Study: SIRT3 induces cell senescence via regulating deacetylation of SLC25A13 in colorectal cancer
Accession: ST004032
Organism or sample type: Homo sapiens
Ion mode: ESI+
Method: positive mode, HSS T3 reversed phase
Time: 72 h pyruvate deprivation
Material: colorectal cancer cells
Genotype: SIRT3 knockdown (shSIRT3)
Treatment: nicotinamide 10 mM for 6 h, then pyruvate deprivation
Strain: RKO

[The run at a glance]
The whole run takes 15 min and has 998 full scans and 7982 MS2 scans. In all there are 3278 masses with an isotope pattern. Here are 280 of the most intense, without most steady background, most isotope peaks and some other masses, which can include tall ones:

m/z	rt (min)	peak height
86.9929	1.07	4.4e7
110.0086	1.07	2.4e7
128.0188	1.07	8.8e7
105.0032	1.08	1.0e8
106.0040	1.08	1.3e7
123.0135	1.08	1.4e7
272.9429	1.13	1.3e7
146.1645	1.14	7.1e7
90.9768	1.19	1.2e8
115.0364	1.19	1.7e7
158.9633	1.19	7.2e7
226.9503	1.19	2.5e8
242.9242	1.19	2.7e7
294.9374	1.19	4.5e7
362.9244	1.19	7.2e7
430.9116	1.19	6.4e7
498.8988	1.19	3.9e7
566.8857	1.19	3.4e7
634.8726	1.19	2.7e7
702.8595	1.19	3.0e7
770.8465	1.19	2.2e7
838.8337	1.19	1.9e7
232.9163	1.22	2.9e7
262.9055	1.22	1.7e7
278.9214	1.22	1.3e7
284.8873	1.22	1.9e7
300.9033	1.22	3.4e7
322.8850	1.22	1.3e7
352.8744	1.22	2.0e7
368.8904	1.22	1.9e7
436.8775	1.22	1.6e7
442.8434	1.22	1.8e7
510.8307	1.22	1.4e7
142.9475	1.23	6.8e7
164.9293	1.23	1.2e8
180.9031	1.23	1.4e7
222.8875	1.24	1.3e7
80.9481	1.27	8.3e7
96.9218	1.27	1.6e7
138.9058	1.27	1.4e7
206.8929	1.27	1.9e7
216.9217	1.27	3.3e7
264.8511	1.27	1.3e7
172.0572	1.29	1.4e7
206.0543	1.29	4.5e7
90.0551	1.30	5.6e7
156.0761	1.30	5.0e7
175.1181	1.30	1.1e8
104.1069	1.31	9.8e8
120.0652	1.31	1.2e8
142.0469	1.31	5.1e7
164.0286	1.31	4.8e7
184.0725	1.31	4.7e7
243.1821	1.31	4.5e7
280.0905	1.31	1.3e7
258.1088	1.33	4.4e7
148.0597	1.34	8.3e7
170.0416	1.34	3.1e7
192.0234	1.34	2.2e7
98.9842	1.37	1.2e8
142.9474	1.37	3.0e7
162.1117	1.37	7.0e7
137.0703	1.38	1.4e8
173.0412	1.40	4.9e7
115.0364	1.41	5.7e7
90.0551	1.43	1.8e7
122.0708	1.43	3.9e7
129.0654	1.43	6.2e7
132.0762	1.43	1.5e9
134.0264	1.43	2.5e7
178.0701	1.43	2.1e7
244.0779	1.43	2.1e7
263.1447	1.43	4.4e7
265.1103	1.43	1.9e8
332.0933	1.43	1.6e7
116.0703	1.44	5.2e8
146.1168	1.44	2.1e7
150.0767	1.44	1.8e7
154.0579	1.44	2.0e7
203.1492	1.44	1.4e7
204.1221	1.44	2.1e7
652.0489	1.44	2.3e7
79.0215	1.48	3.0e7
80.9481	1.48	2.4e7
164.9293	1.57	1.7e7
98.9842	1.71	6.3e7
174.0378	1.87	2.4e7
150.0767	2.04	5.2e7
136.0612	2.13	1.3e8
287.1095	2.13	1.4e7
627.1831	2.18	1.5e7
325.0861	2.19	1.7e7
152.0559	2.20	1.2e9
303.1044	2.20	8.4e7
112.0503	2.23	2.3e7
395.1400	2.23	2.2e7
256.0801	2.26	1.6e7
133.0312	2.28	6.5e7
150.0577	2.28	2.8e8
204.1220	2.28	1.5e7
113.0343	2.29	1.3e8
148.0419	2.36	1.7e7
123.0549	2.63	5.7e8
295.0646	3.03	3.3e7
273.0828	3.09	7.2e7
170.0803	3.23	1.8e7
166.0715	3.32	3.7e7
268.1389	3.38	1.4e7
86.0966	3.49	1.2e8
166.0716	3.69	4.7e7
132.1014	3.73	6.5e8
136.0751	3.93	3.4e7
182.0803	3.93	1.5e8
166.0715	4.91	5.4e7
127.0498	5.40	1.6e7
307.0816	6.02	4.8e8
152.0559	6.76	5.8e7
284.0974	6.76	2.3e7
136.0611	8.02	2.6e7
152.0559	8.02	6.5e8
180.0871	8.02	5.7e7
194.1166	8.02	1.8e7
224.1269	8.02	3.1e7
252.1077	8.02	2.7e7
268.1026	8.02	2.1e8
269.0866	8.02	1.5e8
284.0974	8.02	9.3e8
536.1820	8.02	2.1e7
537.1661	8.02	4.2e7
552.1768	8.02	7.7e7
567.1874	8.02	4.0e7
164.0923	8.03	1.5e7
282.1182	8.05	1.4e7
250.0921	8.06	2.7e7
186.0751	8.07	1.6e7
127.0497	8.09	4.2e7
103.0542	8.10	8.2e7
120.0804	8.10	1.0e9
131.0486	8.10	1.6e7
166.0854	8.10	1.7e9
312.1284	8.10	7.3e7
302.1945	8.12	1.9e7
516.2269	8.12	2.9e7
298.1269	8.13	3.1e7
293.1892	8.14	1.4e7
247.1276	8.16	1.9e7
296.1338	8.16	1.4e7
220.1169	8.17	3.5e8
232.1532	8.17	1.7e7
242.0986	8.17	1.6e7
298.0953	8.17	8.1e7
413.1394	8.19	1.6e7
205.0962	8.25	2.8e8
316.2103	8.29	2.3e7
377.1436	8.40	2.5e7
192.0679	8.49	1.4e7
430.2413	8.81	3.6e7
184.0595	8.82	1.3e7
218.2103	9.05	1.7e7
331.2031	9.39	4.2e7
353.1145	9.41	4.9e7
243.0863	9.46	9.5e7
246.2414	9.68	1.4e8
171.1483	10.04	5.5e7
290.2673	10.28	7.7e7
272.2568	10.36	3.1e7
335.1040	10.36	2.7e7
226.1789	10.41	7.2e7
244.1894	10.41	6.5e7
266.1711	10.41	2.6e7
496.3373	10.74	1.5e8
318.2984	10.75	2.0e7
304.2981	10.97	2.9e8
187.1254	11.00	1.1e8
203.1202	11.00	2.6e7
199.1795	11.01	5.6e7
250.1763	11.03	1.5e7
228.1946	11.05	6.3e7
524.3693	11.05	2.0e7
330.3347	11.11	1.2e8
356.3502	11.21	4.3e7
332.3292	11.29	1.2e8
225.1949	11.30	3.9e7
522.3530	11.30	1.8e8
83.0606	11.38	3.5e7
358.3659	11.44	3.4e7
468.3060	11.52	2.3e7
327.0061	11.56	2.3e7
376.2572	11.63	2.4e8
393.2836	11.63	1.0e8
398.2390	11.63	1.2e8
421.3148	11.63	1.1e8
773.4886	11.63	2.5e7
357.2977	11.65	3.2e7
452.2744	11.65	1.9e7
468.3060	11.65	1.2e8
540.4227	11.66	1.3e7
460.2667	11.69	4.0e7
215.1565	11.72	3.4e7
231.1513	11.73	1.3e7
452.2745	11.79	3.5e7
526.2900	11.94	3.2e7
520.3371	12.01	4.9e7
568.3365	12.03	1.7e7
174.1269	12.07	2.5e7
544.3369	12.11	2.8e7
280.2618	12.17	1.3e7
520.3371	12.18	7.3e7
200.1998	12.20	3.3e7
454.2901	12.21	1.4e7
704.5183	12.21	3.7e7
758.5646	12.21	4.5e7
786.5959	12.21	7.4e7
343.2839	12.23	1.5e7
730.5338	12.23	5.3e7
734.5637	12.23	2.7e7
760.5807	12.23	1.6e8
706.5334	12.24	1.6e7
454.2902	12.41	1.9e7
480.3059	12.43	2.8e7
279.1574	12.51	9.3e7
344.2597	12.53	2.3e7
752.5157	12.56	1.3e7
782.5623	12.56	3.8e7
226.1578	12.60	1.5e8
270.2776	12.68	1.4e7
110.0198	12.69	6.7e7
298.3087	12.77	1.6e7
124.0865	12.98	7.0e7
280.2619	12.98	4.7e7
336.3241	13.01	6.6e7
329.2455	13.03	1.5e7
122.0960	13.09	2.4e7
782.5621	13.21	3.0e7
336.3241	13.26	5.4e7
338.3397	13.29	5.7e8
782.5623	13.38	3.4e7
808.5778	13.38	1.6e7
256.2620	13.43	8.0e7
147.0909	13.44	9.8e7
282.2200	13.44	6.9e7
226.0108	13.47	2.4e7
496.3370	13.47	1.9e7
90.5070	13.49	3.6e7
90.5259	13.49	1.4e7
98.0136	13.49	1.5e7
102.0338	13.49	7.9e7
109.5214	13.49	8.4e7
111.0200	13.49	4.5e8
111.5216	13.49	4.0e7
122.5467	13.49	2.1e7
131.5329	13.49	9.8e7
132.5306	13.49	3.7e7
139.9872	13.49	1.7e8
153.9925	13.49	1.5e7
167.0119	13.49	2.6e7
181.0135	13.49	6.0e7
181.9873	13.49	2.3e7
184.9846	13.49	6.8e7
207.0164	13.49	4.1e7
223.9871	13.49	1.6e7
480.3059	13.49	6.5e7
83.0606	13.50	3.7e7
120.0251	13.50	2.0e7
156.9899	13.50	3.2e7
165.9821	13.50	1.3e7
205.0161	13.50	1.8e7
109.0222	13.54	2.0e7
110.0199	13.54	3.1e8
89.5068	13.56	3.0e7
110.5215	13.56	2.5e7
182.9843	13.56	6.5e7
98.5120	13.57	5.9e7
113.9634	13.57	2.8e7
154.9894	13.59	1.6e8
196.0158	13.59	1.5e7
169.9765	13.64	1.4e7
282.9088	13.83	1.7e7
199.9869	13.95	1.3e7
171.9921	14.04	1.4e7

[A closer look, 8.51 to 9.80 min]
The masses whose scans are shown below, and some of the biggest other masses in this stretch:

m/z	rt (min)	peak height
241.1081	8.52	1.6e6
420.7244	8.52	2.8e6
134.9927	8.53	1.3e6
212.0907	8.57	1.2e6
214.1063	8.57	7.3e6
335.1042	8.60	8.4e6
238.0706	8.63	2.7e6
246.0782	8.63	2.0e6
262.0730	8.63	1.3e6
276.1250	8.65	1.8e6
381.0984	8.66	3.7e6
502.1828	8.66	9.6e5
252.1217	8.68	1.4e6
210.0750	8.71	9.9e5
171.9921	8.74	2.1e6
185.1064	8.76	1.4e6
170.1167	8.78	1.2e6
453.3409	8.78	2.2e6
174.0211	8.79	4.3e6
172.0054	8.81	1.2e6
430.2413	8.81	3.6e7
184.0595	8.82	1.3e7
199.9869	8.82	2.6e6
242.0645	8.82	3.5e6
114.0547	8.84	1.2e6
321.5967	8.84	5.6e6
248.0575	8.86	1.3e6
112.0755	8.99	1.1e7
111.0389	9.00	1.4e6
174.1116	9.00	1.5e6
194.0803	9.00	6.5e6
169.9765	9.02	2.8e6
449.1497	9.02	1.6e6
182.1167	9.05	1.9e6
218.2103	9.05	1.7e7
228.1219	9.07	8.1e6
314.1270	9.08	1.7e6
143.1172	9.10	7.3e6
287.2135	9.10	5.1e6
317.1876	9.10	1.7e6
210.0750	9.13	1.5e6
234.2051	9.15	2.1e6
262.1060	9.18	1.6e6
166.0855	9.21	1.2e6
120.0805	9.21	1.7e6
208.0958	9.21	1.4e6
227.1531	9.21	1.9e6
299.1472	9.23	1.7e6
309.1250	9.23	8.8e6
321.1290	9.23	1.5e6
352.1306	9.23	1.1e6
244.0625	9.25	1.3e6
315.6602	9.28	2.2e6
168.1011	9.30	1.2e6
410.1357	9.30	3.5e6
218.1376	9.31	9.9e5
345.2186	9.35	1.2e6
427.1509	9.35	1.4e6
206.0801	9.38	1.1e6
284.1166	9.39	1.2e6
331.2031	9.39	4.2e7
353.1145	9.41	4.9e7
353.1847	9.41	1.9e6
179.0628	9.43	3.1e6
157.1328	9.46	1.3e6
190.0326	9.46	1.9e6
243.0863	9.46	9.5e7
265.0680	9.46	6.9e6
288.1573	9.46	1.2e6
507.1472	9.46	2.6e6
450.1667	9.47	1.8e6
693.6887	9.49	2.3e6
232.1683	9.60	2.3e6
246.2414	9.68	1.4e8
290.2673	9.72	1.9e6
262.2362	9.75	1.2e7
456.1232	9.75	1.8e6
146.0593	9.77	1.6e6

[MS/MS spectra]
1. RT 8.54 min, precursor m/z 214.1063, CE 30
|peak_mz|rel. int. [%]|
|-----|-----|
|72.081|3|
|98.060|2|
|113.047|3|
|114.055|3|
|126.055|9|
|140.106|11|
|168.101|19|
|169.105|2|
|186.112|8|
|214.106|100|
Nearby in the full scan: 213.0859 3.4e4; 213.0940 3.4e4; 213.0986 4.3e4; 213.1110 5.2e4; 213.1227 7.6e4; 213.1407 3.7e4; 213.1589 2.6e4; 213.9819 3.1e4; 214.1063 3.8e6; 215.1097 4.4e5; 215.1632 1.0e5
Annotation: C10H16NO4+; most likely C10H15NO4 as [M+H]+. No structure assigned. Confidence 0.89.
Peaks:
  214.106 = precursor
  186.112 = C9H16NO3+ (CO lost)
  168.101 = C9H14NO2+ (CH2O2 lost)
  140.106 = C8H14NO+ (C2H2O3 lost)
  126.055 = C6H8NO2+ (C4H8O2 lost)
  114.055 = C5H8NO2+
  98.060 = C5H8NO+
  72.081 = C4H10N+
Chance of each structure for C10H15NO4 [M+H]+:
  Cc1cc(O)n(C(C(=O)O)C(C)C)c1O (in silico) (5%)
  2-(2,3-dihydrofuran-4-carbonylamino)-3-methylbutanoic acid, CC(C)C(NC(=O)C1=COCC1)C(=O)O (5%)
  none of these (90%)

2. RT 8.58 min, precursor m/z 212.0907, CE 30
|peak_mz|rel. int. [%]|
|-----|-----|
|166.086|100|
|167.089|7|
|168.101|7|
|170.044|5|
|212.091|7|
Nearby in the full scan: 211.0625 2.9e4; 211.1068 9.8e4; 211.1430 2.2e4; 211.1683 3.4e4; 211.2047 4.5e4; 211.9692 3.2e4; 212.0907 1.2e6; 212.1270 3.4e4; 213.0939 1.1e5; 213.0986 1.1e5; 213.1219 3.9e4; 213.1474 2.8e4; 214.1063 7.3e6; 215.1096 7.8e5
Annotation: C10H14NO4+; most likely C10H13NO4 as [M+H]+. No structure assigned. Confidence 0.95.
Peaks:
  212.091 = precursor
  170.044 = C7H8NO4+ (C3H6 lost)
  168.101 = C9H14NO2+ (CO2 lost)
  166.086 = C9H12NO2+ (CH2O2 lost)

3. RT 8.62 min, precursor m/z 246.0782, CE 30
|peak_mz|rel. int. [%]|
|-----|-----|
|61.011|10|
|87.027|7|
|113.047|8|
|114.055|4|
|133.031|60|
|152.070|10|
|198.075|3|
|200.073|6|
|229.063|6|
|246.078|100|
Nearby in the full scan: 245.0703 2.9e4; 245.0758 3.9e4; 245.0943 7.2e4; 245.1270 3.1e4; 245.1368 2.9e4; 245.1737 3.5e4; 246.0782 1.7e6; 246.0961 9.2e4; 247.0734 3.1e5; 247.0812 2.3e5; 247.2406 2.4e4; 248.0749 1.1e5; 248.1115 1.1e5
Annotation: The ion is C10H16NO4S+. Confidence 0.98.
Peaks:
  246.078 = precursor
  200.073 = C9H14NO2S+ (CH2O2 lost)
  198.075 = C9H12NO4+ (CH4S lost)
  152.070 = C8H10NO2+ (C2H6O2S lost)
  133.031 = C5H9O2S+
  114.055 = C5H8NO2+
  87.027 = C4H7S+
  61.011 = C2H5S+

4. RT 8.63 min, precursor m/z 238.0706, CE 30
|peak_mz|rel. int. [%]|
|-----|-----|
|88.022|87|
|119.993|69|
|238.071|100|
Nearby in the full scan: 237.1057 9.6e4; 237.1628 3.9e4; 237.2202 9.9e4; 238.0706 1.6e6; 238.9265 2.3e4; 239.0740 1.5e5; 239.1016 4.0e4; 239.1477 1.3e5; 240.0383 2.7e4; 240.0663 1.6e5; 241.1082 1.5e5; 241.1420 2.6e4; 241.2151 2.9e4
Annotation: Tentative composition C12H16NS2+. Confidence 0.66.
Peaks:
  238.071 = precursor
  119.993 = C3H6NS2+
  88.022 = C3H6NS+
Chance of each structure for C12H17NOS2 [M+H-H2O]+:
  CC(SC(=S)N(C)C)C(O)c1ccccc1 (in silico) (7%)
  CN(C)C(=S)SCC(C)(O)c1ccccc1 (in silico) (4%)
  none of these (89%)

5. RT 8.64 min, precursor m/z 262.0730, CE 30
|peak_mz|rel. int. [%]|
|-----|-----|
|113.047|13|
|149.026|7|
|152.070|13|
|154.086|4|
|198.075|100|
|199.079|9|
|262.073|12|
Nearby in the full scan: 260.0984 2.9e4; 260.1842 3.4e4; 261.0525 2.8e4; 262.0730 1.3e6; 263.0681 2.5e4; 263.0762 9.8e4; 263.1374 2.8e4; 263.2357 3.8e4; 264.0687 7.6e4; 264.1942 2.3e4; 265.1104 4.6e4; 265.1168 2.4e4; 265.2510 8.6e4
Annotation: Tentative composition C10H16NO5S+. The call may need more than this one scan. Confidence 0.80.
Peaks:
  262.073 = precursor
  198.075 = C9H12NO4+ (CH4OS lost)
  154.086 = C8H12NO2+
  152.070 = C8H10NO2+
  149.026 = C5H9O3S+
Chance of each structure for C10H15NO5S [M+H]+:
  CSCCC(NC(=O)C1CCC(=O)O1)C(=O)O (in silico) (4%)
  CSCCC(NC(=O)C1=COCCO1)C(=O)O (3%)
  CSCCC(NC(=O)CCC(=O)C=O)C(=O)O (in silico) (3%)
  none of these (90%)

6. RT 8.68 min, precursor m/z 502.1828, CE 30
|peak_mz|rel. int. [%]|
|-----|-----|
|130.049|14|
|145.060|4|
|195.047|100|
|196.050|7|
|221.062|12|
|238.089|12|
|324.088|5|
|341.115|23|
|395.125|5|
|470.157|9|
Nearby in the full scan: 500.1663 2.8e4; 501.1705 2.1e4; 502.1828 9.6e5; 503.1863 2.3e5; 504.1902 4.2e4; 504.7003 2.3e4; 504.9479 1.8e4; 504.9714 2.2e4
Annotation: Fragments with one fitting formula: 130.049 C5H8NO3+. Formula candidates: C21H32N3O9S+ 0.32.

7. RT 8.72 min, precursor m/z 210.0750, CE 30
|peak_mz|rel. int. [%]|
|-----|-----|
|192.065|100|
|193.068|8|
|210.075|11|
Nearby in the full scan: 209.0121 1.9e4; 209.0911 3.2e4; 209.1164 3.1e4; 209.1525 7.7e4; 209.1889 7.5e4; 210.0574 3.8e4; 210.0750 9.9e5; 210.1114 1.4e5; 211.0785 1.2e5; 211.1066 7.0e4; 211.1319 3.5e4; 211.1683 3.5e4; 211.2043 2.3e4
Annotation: C10H12NO4+; most likely C10H11NO4 as [M+H]+. No structure assigned. Confidence 0.83.
Peaks:
  210.075 = precursor
  192.065 = C10H10NO3+ (H2O lost)
Chance of each structure for C10H11NO4 [M+H]+:
  4-Hydroxyphenylacetylglycine, O=C(O)CNC(=O)Cc1ccc(O)cc1 (12%)
  N-Formyl-tyrosine, O=CNC(Cc1ccc(O)cc1)C(=O)O (3%)
  none of these (85%)

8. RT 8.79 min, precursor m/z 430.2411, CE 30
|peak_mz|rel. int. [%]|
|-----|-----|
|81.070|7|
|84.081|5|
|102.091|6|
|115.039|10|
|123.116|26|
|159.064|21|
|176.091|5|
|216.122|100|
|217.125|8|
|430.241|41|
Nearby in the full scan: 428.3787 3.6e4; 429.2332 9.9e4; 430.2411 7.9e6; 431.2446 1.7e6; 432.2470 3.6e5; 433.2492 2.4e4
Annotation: The ion is C21H36NO8+. Confidence 0.99.
Peaks:
  430.241 = precursor
  216.122 = C10H18NO4+
  176.091 = C7H14NO4+
  159.064 = C7H11O4+
  123.116 = C9H15+
  115.039 = C5H7O3+
  102.091 = C5H12NO+
  84.081 = C5H10N+
  81.070 = C6H9+

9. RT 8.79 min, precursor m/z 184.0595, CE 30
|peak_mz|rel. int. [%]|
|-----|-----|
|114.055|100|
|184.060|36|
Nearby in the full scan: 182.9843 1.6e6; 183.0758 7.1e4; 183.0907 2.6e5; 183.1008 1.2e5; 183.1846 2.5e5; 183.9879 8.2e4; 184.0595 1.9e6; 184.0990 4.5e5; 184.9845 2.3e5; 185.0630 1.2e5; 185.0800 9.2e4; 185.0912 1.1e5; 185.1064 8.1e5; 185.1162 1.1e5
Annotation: The ion is C8H10NO4+. Confidence 0.98.
Peaks:
  184.060 = precursor
  114.055 = C5H8NO2+ (C3H2O2 lost)

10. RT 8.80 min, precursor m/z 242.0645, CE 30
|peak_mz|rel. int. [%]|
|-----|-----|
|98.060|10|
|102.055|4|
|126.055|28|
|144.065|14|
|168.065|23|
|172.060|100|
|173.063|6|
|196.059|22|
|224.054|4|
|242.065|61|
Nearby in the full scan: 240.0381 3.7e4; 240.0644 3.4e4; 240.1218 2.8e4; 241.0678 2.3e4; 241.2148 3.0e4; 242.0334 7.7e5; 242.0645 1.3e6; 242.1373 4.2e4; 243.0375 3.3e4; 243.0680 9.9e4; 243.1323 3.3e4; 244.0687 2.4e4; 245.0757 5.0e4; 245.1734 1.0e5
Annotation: The ion is C10H12NO6+. Confidence 0.99.
Peaks:
  242.065 = precursor
  224.054 = C10H10NO5+ (H2O lost)
  196.059 = C9H10NO4+ (CH2O2 lost)
  172.060 = C7H10NO4+ (C3H2O2 lost)
  168.065 = C8H10NO3+ (C2H2O3 lost)
  144.065 = C6H10NO3+ (C4H2O3 lost)
  126.055 = C6H8NO2+
  102.055 = C4H8NO2+
  98.060 = C5H8NO+

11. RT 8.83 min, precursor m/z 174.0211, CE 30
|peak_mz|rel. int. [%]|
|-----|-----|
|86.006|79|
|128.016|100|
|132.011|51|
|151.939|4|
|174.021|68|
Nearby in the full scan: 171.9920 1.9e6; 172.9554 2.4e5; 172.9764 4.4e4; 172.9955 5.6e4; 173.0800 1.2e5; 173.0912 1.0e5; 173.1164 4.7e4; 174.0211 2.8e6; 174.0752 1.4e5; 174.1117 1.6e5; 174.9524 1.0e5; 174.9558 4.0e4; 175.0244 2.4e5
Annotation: C6H8NO3S+; most likely C6H7NO3S as [M+H]+. No structure assigned. Confidence 0.77.
Peaks:
  174.021 = precursor
  132.011 = C4H6NO2S+ (C2H2O lost)
  128.016 = C5H6NOS+ (CH2O2 lost)
  86.006 = C3H4NS+ (C3H4O3 lost)
Chance of each structure for C6H7NO3S [M+H]+:
  CC(=O)C1=NC(C(=O)O)CS1 (in silico) (21%)
  7-oxo-4-thia-1-azabicyclo[3.2.0]heptane-2-carboxylic acid, O=C(O)C1CSC2CC(=O)N21 (7%)
  none of these (72%)

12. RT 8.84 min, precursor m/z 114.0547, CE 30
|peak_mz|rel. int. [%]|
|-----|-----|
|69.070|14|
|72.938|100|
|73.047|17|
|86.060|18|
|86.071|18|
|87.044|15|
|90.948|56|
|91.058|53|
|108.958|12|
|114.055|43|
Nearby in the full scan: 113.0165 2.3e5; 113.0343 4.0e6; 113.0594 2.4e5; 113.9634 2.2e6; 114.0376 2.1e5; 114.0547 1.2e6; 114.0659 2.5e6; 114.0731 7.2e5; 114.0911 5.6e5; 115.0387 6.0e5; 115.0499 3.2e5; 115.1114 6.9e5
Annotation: The ion is C5H8NO2+. May be an in-source fragment. The spectrum may be mixed.

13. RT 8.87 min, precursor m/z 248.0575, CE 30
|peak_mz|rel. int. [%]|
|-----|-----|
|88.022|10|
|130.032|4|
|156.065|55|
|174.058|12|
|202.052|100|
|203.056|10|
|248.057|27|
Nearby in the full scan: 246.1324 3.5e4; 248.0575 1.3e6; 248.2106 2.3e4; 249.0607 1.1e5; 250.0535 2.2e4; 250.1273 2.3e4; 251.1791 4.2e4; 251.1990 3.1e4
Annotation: The ion is C9H14NO5S+. Confidence 0.96. Class: Carboxylic acids and derivatives.
Peaks:
  248.057 = precursor
  202.052 = C8H12NO3S+ (CH2O2 lost)
  174.058 = C7H12NO2S+ (C2H2O3 lost)
  156.065 = C7H10NO3+ (C2H4O2S lost)
  130.032 = C5H8NOS+
  88.022 = C3H6NS+

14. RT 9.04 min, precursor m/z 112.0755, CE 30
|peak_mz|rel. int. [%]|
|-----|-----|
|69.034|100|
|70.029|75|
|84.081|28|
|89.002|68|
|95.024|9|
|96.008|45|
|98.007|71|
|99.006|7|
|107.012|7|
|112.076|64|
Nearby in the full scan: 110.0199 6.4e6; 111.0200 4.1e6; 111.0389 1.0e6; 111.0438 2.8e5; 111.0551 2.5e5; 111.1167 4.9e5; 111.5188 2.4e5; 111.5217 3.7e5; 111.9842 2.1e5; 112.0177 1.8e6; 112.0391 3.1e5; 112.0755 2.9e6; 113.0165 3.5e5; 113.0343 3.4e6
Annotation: C6H10NO+; most likely C6H9NO as [M+H]+. No structure assigned. Confidence 0.83. The spectrum may be mixed.
Peaks:
  112.076 = precursor
  84.081 = C5H10N+ (CO lost)
  70.029 = C3H4NO+ (C3H6 lost)
  69.034 = C4H5O+ (C2H5N lost)
Chance of each structure for C6H9NO [M+H]+:
  N-Vinyl-2-pyrrolidone, C=CN1CCCC1=O (43%)
  1-(aziridin-1-yl)-2-methylprop-2-en-1-one, C=C(C)C(=O)N1CC1 (4%)
  1-(aziridin-1-yl)but-2-en-1-one, CC=CC(=O)N1CC1 (4%)
  aziridin-1-yl(cyclopropyl)methanone, O=C(C1CC1)N1CC1 (3%)
  N-ethylidene-2-methylprop-2-enamide, C=C(C)C(=O)N=CC (3%)
  none of these (43%)

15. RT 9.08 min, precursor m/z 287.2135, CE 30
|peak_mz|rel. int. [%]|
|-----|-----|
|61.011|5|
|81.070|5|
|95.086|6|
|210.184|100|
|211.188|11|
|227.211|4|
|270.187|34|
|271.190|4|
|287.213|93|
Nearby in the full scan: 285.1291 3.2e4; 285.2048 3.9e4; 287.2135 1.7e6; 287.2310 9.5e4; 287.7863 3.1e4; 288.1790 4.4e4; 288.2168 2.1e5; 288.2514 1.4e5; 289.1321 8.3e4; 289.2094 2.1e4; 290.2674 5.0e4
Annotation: The ion is C15H31N2OS+. Confidence 0.97.
Peaks:
  287.213 = precursor
  270.187 = C15H28NOS+ (NH3 lost)
  227.211 = C13H27N2O+ (C2H4S lost)
  210.184 = C13H24NO+ (C2H7NS lost)
  95.086 = C7H11+
  81.070 = C6H9+
  61.011 = C2H5S+

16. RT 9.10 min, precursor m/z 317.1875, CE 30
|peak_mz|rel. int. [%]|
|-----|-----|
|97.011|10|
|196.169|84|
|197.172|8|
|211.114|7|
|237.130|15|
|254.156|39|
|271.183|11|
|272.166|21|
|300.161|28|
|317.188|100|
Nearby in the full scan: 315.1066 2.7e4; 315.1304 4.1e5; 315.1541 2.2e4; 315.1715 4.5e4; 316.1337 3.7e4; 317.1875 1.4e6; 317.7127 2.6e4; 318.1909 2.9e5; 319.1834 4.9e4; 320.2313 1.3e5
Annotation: C15H29N2O3S+; most likely C15H28N2O3S as [M+H]+. No structure assigned. Confidence 0.76.
Peaks:
  317.188 = precursor
  300.161 = C15H26NO3S+ (NH3 lost)
  271.183 = C14H27N2OS+ (CH2O2 lost)
  254.156 = C14H24NOS+ (CH5NO2 lost)
  237.130 = C14H21OS+
  211.114 = C12H19OS+
  196.169 = C12H22NO+
  97.011 = C5H5S+

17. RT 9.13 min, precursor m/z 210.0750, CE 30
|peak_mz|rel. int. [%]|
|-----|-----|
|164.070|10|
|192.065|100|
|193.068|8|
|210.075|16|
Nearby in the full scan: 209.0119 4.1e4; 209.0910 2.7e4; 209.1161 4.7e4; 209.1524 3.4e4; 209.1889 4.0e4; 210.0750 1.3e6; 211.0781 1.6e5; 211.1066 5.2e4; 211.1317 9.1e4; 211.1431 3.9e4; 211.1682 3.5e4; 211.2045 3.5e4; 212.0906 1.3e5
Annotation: C10H12NO4+; most likely C10H11NO4 as [M+H]+. No structure assigned. Confidence 0.95.
Peaks:
  210.075 = precursor
  192.065 = C10H10NO3+ (H2O lost)
  164.070 = C9H10NO2+ (CH2O2 lost)

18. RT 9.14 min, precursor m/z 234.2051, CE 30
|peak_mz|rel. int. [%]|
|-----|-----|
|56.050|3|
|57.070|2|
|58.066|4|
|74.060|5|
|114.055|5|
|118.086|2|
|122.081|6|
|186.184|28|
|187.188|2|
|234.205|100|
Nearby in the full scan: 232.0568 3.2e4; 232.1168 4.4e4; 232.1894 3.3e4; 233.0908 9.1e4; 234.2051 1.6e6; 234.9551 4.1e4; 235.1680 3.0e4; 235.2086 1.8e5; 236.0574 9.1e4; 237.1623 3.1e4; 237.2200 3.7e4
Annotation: The ion is C12H28NO3+. Confidence 0.99. Class: Organonitrogen compounds.
Peaks:
  234.205 = precursor
  186.184 = C11H24NO+ (CH4O2 lost)
  122.081 = C4H12NO3+
  118.086 = C5H12NO2+
  74.060 = C3H8NO+
  58.066 = C3H8N+
  57.070 = C4H9+
  56.050 = C3H6N+

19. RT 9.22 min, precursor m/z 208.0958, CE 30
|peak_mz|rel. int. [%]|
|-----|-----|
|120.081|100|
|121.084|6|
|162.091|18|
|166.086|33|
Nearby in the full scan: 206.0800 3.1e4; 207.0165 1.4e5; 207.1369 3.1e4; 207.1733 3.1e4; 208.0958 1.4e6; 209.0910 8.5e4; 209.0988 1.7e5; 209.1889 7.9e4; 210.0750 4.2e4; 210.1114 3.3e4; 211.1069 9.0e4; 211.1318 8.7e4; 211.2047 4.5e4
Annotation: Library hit: N-acetylphenylalanine; C11H13NO3; [M+H]+; c1(CC(NC(C)=O)C(=O)O)ccccc1.
Peaks:
  166.086 = C9H12NO2+ (C2H2O lost)
  162.091 = C10H12NO+ (CH2O2 lost)
  120.081 = C8H10N+ phenylalanine immonium

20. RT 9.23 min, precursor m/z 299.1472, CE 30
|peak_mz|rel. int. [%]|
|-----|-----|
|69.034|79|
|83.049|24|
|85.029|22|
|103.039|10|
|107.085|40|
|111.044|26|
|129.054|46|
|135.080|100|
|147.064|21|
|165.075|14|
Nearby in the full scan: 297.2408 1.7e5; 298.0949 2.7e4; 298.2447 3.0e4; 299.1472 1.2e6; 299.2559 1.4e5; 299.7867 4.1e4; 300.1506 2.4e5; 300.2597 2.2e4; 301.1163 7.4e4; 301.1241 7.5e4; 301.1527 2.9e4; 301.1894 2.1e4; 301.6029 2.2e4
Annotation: C15H23O6+; most likely C15H22O6 as [M+H]+. No structure assigned. Confidence 0.98.
Peaks:
  165.075 = C6H13O5+
  147.064 = C6H11O4+
  135.080 = C9H11O+
  129.054 = C6H9O3+
  111.044 = C6H7O2+
  107.085 = C8H11+
  103.039 = C4H7O3+
  85.029 = C4H5O2+
  83.049 = C5H7O+
  69.034 = C4H5O+
Chance of each structure for C15H22O6 [M+H]+:
  Cc1ccc(C2OCC(O)C(C(O)C(O)CO)O2)cc1C (14%)
  Cc1ccc(C2OC(CO)C(O)C(C(O)CO)O2)cc1C (11%)
  Cc1ccc(C2OCC(O)C(C(O)C(O)CO)O2)c(C)c1 (5%)
  none of these (70%)

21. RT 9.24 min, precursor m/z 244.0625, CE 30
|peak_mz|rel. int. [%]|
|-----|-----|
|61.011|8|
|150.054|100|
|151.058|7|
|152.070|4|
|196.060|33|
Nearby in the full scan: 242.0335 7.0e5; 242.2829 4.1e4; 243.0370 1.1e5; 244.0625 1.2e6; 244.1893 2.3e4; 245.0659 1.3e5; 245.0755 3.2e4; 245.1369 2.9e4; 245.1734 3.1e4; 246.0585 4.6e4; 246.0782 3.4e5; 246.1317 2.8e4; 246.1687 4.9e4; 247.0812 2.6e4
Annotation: C10H14NO4S+; most likely C10H13NO4S as [M+H]+. No structure assigned. Confidence 0.85. Class: Carboxylic acids and derivatives.
Peaks:
  196.060 = C9H10NO4+ (CH4S lost)
  152.070 = C8H10NO2+ (C2H4O2S lost)
  150.054 = C8H8NO2+ (C2H6O2S lost)
  61.011 = C2H5S+
Chance of each structure for C10H13NO4S [M+H]+:
  CSCCC(C(=O)O)N1C(=O)C=C(C)C1=O (31%)
  2-(furan-2-carbonylamino)-4-methylsulfanylbutanoic acid, CSCCC(NC(=O)c1ccco1)C(=O)O (8%)
  none of these (61%)

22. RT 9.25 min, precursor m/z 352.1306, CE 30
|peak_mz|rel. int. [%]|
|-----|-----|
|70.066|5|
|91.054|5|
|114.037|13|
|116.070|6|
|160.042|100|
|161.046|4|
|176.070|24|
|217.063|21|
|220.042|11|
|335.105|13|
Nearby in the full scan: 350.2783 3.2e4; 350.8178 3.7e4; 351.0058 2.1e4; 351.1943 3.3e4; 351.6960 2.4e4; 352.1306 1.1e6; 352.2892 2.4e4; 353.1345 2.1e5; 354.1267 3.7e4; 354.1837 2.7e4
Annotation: The ion is C16H22N3O4S+. Confidence 1.00.
Peaks:
  335.105 = C16H19N2O4S+ (NH3 lost)
  220.042 = C11H10NO2S+
  176.070 = C10H10NO2+
  160.042 = C6H10NO2S+
  116.070 = C5H10NO2+
  114.037 = C5H8NS+
  91.054 = C7H7+
  70.066 = C4H8N+

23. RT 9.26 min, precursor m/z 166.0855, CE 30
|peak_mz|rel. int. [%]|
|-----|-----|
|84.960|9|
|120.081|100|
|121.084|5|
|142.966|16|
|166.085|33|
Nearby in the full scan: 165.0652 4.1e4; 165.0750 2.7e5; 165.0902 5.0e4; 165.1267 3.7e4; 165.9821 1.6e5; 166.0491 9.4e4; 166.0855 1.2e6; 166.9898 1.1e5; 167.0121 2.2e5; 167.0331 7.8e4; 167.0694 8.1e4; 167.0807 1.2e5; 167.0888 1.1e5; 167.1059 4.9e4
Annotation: The ion is C9H12NO2+. May be an in-source fragment. Confidence 1.00.
Peaks:
  166.085 = precursor
  120.081 = C8H10N+ (CH2O2 lost)

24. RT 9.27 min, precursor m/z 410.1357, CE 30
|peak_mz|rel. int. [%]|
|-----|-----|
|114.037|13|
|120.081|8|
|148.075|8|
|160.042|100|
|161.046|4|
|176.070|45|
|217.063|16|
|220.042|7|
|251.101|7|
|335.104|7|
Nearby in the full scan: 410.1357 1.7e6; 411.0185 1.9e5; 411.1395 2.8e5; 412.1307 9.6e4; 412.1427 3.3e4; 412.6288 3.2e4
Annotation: C18H24N3O6S+; most likely C18H23N3O6S as [M+H]+. No structure assigned. Confidence 0.93.
Peaks:
  251.101 = C12H15N2O4+
  220.042 = C11H10NO2S+
  176.070 = C10H10NO2+
  160.042 = C6H10NO2S+
  148.075 = C9H10NO+
  120.081 = C8H10N+
  114.037 = C5H8NS+
Chance of each structure for C18H23N3O6S [M+H]+:
  CC1(C)SC(C(NC(=O)Cc2ccccc2)C(=O)NCC(=O)O)NC1C(=O)O (in silico) (22%)
  none of these (78%)

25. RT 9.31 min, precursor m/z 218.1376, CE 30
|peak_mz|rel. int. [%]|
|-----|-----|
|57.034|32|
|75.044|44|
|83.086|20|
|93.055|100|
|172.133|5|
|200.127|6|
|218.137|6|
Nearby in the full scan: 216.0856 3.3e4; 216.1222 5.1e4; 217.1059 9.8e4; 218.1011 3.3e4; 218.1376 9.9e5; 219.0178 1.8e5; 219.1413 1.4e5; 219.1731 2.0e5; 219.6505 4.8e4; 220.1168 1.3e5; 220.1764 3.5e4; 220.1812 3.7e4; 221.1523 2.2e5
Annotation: The ion is C10H20NO4+. Confidence 1.00.
Peaks:
  218.137 = precursor
  200.127 = C10H18NO3+ (H2O lost)
  172.133 = C9H18NO2+ (CH2O2 lost)
  93.055 = C3H9O3+
  83.086 = C6H11+
  75.044 = C3H7O2+
  57.034 = C3H5O+

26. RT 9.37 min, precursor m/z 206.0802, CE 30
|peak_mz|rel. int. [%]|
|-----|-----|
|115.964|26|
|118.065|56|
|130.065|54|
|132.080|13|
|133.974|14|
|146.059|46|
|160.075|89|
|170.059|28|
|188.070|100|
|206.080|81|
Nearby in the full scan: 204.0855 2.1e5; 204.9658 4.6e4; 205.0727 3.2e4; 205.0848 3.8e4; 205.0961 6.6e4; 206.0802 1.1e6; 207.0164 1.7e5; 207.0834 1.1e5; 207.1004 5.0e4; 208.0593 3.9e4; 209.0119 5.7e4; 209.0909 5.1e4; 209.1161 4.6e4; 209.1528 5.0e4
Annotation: Putatively Indolelactic acid (C11H11NO3, [M+H]+): O=C(O)C(O)Cc1c[nH]c2ccccc12 A positional isomer or stereoisomer could give the same spectrum.
Peaks:
  206.080 = precursor
  188.070 = C11H10NO2+ (H2O lost)
  170.059 = C11H8NO+ (2 H2O lost)
  160.075 = C10H10NO+ (CH2O2 lost)
  146.059 = C9H8NO+ (C2H4O2 lost)
  132.080 = C9H10N+ (*Cc1c[nH]c2ccccc12)
  130.065 = C9H8N+ indolylmethyl (quinolinium)
  118.065 = C8H8N+ (*c1c[nH]c2ccccc12)

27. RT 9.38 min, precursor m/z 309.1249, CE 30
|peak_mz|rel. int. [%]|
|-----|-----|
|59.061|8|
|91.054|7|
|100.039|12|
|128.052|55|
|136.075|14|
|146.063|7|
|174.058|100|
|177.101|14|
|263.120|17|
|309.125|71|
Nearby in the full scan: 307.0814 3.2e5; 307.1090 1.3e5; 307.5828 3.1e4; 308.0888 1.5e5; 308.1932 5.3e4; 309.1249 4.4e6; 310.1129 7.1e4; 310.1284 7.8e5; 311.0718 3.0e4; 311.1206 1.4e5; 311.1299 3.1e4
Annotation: The ion is C15H21N2O3S+. Confidence 1.00.
Peaks:
  309.125 = precursor
  263.120 = C14H19N2OS+ (CH2O2 lost)
  177.101 = C10H13N2O+
  174.058 = C7H12NO2S+
  146.063 = C6H12NOS+
  136.075 = C8H10NO+
  128.052 = C6H10NS+
  100.039 = C4H6NO2+
  91.054 = C7H7+
  59.061 = C2H7N2+

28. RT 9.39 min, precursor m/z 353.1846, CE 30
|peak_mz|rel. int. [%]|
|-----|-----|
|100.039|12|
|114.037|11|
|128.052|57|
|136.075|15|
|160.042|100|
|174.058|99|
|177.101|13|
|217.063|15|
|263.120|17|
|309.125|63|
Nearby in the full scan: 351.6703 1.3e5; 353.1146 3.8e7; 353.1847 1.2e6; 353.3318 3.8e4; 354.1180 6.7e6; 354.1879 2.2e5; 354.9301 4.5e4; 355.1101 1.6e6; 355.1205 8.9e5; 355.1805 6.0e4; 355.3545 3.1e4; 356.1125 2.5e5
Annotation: The ion is C16H30N2NaO3S+. This ion alone may not settle the call. Confidence 0.93.
Peaks:
  309.125 = C13H22N2NaO3S+ (C3H8 lost)
  217.063 = C8H13N2O3S+
  177.101 = C10H13N2O+
  174.058 = C7H12NO2S+
  160.042 = C6H10NO2S+
  136.075 = C8H10NO+
  128.052 = C6H10NS+
  114.037 = C5H8NS+
  100.039 = C4H6NO2+

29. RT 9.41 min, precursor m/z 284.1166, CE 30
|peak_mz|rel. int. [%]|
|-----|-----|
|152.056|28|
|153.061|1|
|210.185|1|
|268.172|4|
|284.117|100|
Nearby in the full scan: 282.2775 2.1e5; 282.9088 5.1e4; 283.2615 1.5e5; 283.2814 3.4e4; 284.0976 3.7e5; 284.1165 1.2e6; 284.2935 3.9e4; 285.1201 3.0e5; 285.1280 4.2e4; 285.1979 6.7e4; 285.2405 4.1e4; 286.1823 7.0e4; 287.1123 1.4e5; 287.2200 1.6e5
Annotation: No annotation.

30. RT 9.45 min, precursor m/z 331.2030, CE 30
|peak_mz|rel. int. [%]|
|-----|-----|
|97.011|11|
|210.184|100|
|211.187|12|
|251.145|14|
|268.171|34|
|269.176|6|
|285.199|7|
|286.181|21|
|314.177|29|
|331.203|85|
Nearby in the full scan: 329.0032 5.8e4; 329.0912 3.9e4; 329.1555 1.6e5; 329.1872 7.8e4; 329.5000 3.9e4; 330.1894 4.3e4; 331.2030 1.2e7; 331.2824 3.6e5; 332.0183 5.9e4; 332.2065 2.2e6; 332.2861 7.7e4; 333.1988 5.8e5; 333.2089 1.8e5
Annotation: The ion is C16H31N2O3S+. Confidence 0.96.
Peaks:
  331.203 = precursor
  285.199 = C15H29N2OS+ (CH2O2 lost)
  210.184 = C13H24NO+
  97.011 = C5H5S+

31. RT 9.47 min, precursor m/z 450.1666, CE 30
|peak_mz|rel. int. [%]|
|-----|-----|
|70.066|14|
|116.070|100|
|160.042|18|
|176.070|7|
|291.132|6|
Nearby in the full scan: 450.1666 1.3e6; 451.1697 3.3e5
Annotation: C21H28N3O6S+; most likely C21H27N3O6S as [M+H]+. No structure assigned. Confidence 0.98.
Peaks:
  176.070 = C10H10NO2+
  160.042 = C6H10NO2S+
  116.070 = C5H10NO2+
  70.066 = C4H8N+
Chance of each structure for C21H27N3O6S [M+H]+:
  CC1(C)SC(C(NC(=O)Cc2ccccc2)C(=O)N2CCCC2C(=O)O)NC1C(=O)O (in silico) (23%)
  none of these (77%)

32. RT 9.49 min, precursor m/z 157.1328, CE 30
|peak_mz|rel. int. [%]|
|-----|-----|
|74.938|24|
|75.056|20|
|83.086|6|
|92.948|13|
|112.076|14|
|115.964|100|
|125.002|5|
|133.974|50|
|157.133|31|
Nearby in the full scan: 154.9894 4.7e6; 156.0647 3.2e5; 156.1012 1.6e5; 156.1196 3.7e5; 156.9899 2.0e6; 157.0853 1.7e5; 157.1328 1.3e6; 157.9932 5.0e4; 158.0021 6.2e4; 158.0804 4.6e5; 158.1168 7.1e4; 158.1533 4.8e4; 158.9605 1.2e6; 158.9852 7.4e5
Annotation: Tentative composition C8H17N2O+. The call may need more than this one scan. Some main peaks are unassigned, so the spectrum may be mixed. The spectrum may be mixed.

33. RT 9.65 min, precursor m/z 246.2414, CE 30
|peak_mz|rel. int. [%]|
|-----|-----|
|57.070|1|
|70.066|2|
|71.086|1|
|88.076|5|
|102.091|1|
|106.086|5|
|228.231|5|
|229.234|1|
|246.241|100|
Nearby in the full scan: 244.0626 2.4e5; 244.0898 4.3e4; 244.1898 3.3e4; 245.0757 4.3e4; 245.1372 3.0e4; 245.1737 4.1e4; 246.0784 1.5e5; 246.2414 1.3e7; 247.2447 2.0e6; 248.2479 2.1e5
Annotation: The ion is C14H32NO2+. Confidence 1.00.
Peaks:
  246.241 = precursor
  228.231 = C14H30NO+ (H2O lost)
  71.086 = C5H11+
  57.070 = C4H9+

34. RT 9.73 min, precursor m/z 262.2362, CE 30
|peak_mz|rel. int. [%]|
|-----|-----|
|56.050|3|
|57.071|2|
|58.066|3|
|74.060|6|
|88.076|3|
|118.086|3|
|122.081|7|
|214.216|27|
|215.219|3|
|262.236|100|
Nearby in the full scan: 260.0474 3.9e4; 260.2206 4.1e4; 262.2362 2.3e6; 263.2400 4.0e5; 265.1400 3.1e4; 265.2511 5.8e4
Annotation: The ion is C14H32NO3+. Confidence 0.98.
Peaks:
  262.236 = precursor
  214.216 = C13H28NO+ (CH4O2 lost)
  122.081 = C4H12NO3+
  118.086 = C5H12NO2+
  88.076 = C4H10NO+
  74.060 = C3H8NO+
  58.066 = C3H8N+
  57.071 = C4H9+
  56.050 = C3H6N+

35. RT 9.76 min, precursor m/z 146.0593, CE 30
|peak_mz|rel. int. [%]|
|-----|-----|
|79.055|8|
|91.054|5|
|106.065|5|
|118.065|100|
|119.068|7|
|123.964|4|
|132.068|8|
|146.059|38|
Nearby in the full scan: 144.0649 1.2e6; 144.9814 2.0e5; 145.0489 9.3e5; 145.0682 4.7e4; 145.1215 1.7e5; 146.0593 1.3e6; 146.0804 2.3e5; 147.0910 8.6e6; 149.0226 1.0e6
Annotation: The ion is C9H8NO+. Confidence 1.00.
Peaks:
  146.059 = precursor
  118.065 = C8H8N+ (CO lost)
  91.054 = C7H7+ (C2HNO lost)
  79.055 = C6H7+ (C3HNO lost)

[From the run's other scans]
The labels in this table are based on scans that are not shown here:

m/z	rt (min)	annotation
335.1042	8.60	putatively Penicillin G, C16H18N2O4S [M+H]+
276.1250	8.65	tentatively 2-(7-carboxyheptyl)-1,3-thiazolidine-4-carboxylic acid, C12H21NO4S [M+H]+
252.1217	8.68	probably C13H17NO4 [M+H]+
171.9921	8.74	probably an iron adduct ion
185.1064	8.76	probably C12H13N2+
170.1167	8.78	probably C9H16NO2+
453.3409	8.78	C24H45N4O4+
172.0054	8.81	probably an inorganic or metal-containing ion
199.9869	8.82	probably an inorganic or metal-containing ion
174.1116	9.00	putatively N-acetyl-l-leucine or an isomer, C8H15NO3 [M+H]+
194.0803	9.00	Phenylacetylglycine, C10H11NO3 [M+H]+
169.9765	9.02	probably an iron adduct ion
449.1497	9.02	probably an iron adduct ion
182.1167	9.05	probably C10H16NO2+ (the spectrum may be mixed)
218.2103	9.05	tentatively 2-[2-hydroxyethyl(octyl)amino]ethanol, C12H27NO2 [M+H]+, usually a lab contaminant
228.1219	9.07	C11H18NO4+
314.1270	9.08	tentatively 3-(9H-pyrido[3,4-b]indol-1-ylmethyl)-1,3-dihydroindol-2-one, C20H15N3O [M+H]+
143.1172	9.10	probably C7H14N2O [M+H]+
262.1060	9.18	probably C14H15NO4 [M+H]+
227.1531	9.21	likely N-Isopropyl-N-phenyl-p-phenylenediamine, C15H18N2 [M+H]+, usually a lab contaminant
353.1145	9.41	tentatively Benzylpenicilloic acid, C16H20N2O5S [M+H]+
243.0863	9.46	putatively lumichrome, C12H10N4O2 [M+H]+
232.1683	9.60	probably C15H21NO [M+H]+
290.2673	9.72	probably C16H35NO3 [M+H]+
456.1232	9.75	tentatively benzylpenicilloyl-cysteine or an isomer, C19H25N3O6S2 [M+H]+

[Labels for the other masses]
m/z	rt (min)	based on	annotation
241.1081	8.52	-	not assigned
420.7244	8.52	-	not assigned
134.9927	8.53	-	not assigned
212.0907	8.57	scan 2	probably C10H13NO4 [M+H]+
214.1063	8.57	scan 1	probably C10H15NO4 [M+H]+
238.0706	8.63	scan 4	tentatively C12H16NS2+
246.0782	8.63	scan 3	C10H16NO4S+
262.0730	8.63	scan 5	tentatively C10H16NO5S+
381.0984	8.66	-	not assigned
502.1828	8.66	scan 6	not assigned
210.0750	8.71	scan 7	probably C10H11NO4 [M+H]+
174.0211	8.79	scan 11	probably C6H7NO3S [M+H]+
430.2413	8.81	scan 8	C21H36NO8+
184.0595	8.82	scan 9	C8H10NO4+
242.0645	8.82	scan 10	C10H12NO6+
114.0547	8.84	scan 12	probably C5H8NO2+ (the spectrum may be mixed)
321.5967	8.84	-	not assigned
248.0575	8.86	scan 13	C9H14NO5S+
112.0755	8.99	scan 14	probably C6H9NO [M+H]+ (the spectrum may be mixed)
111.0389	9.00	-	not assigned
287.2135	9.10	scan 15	C15H31N2OS+
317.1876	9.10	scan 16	probably C15H28N2O3S [M+H]+
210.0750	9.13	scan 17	probably C10H11NO4 [M+H]+
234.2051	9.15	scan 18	C12H28NO3+
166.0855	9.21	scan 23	C9H12NO2+
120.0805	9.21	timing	probably an in-source fragment of the molecule that gives 208.0958 (putatively N-acetylphenylalanine)
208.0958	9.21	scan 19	putatively N-acetylphenylalanine, C11H13NO3 [M+H]+
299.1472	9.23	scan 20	probably C15H22O6 [M+H]+
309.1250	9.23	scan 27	C15H21N2O3S+
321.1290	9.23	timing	probably [M+Na]+ of the molecule that gives 299.1472 (C15H22O6)
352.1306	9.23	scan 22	C16H22N3O4S+
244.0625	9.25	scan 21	probably C10H13NO4S [M+H]+
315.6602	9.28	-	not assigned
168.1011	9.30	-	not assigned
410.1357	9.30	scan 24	probably C18H23N3O6S [M+H]+
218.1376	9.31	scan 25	C10H20NO4+
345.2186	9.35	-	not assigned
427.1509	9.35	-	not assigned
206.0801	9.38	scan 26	putatively Indolelactic acid, C11H11NO3 [M+H]+
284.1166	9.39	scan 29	not assigned
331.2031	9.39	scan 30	C16H31N2O3S+
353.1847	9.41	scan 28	probably C16H30N2NaO3S+
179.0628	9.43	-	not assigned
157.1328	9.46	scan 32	tentatively C8H17N2O+ (the spectrum may be mixed)
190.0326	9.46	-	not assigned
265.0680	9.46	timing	probably [M+Na]+ of the molecule that gives 243.0863 (putatively lumichrome)
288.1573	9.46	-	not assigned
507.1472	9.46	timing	probably [2M+Na]+ of the molecule that gives 243.0863 (putatively lumichrome)
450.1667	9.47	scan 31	probably C21H27N3O6S [M+H]+
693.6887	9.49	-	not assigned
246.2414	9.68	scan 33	C14H32NO2+
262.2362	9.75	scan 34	C14H32NO3+
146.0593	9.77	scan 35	C9H8NO+

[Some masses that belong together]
- At 9.21 min, 2 masses probably come from one molecule, putatively N-acetylphenylalanine (C11H13NO3): 208.0958 [M+H]+ and 120.0805 fragment.
- At 9.23 min, 2 masses probably come from one molecule, C15H22O6: 299.1472 [M+H]+ and 321.1290 [M+Na]+.
- At 9.46 min, 3 masses probably come from one molecule, putatively lumichrome (C12H10N4O2): 243.0863 [M+H]+, 265.0680 [M+Na]+ and 507.1472 [2M+Na]+.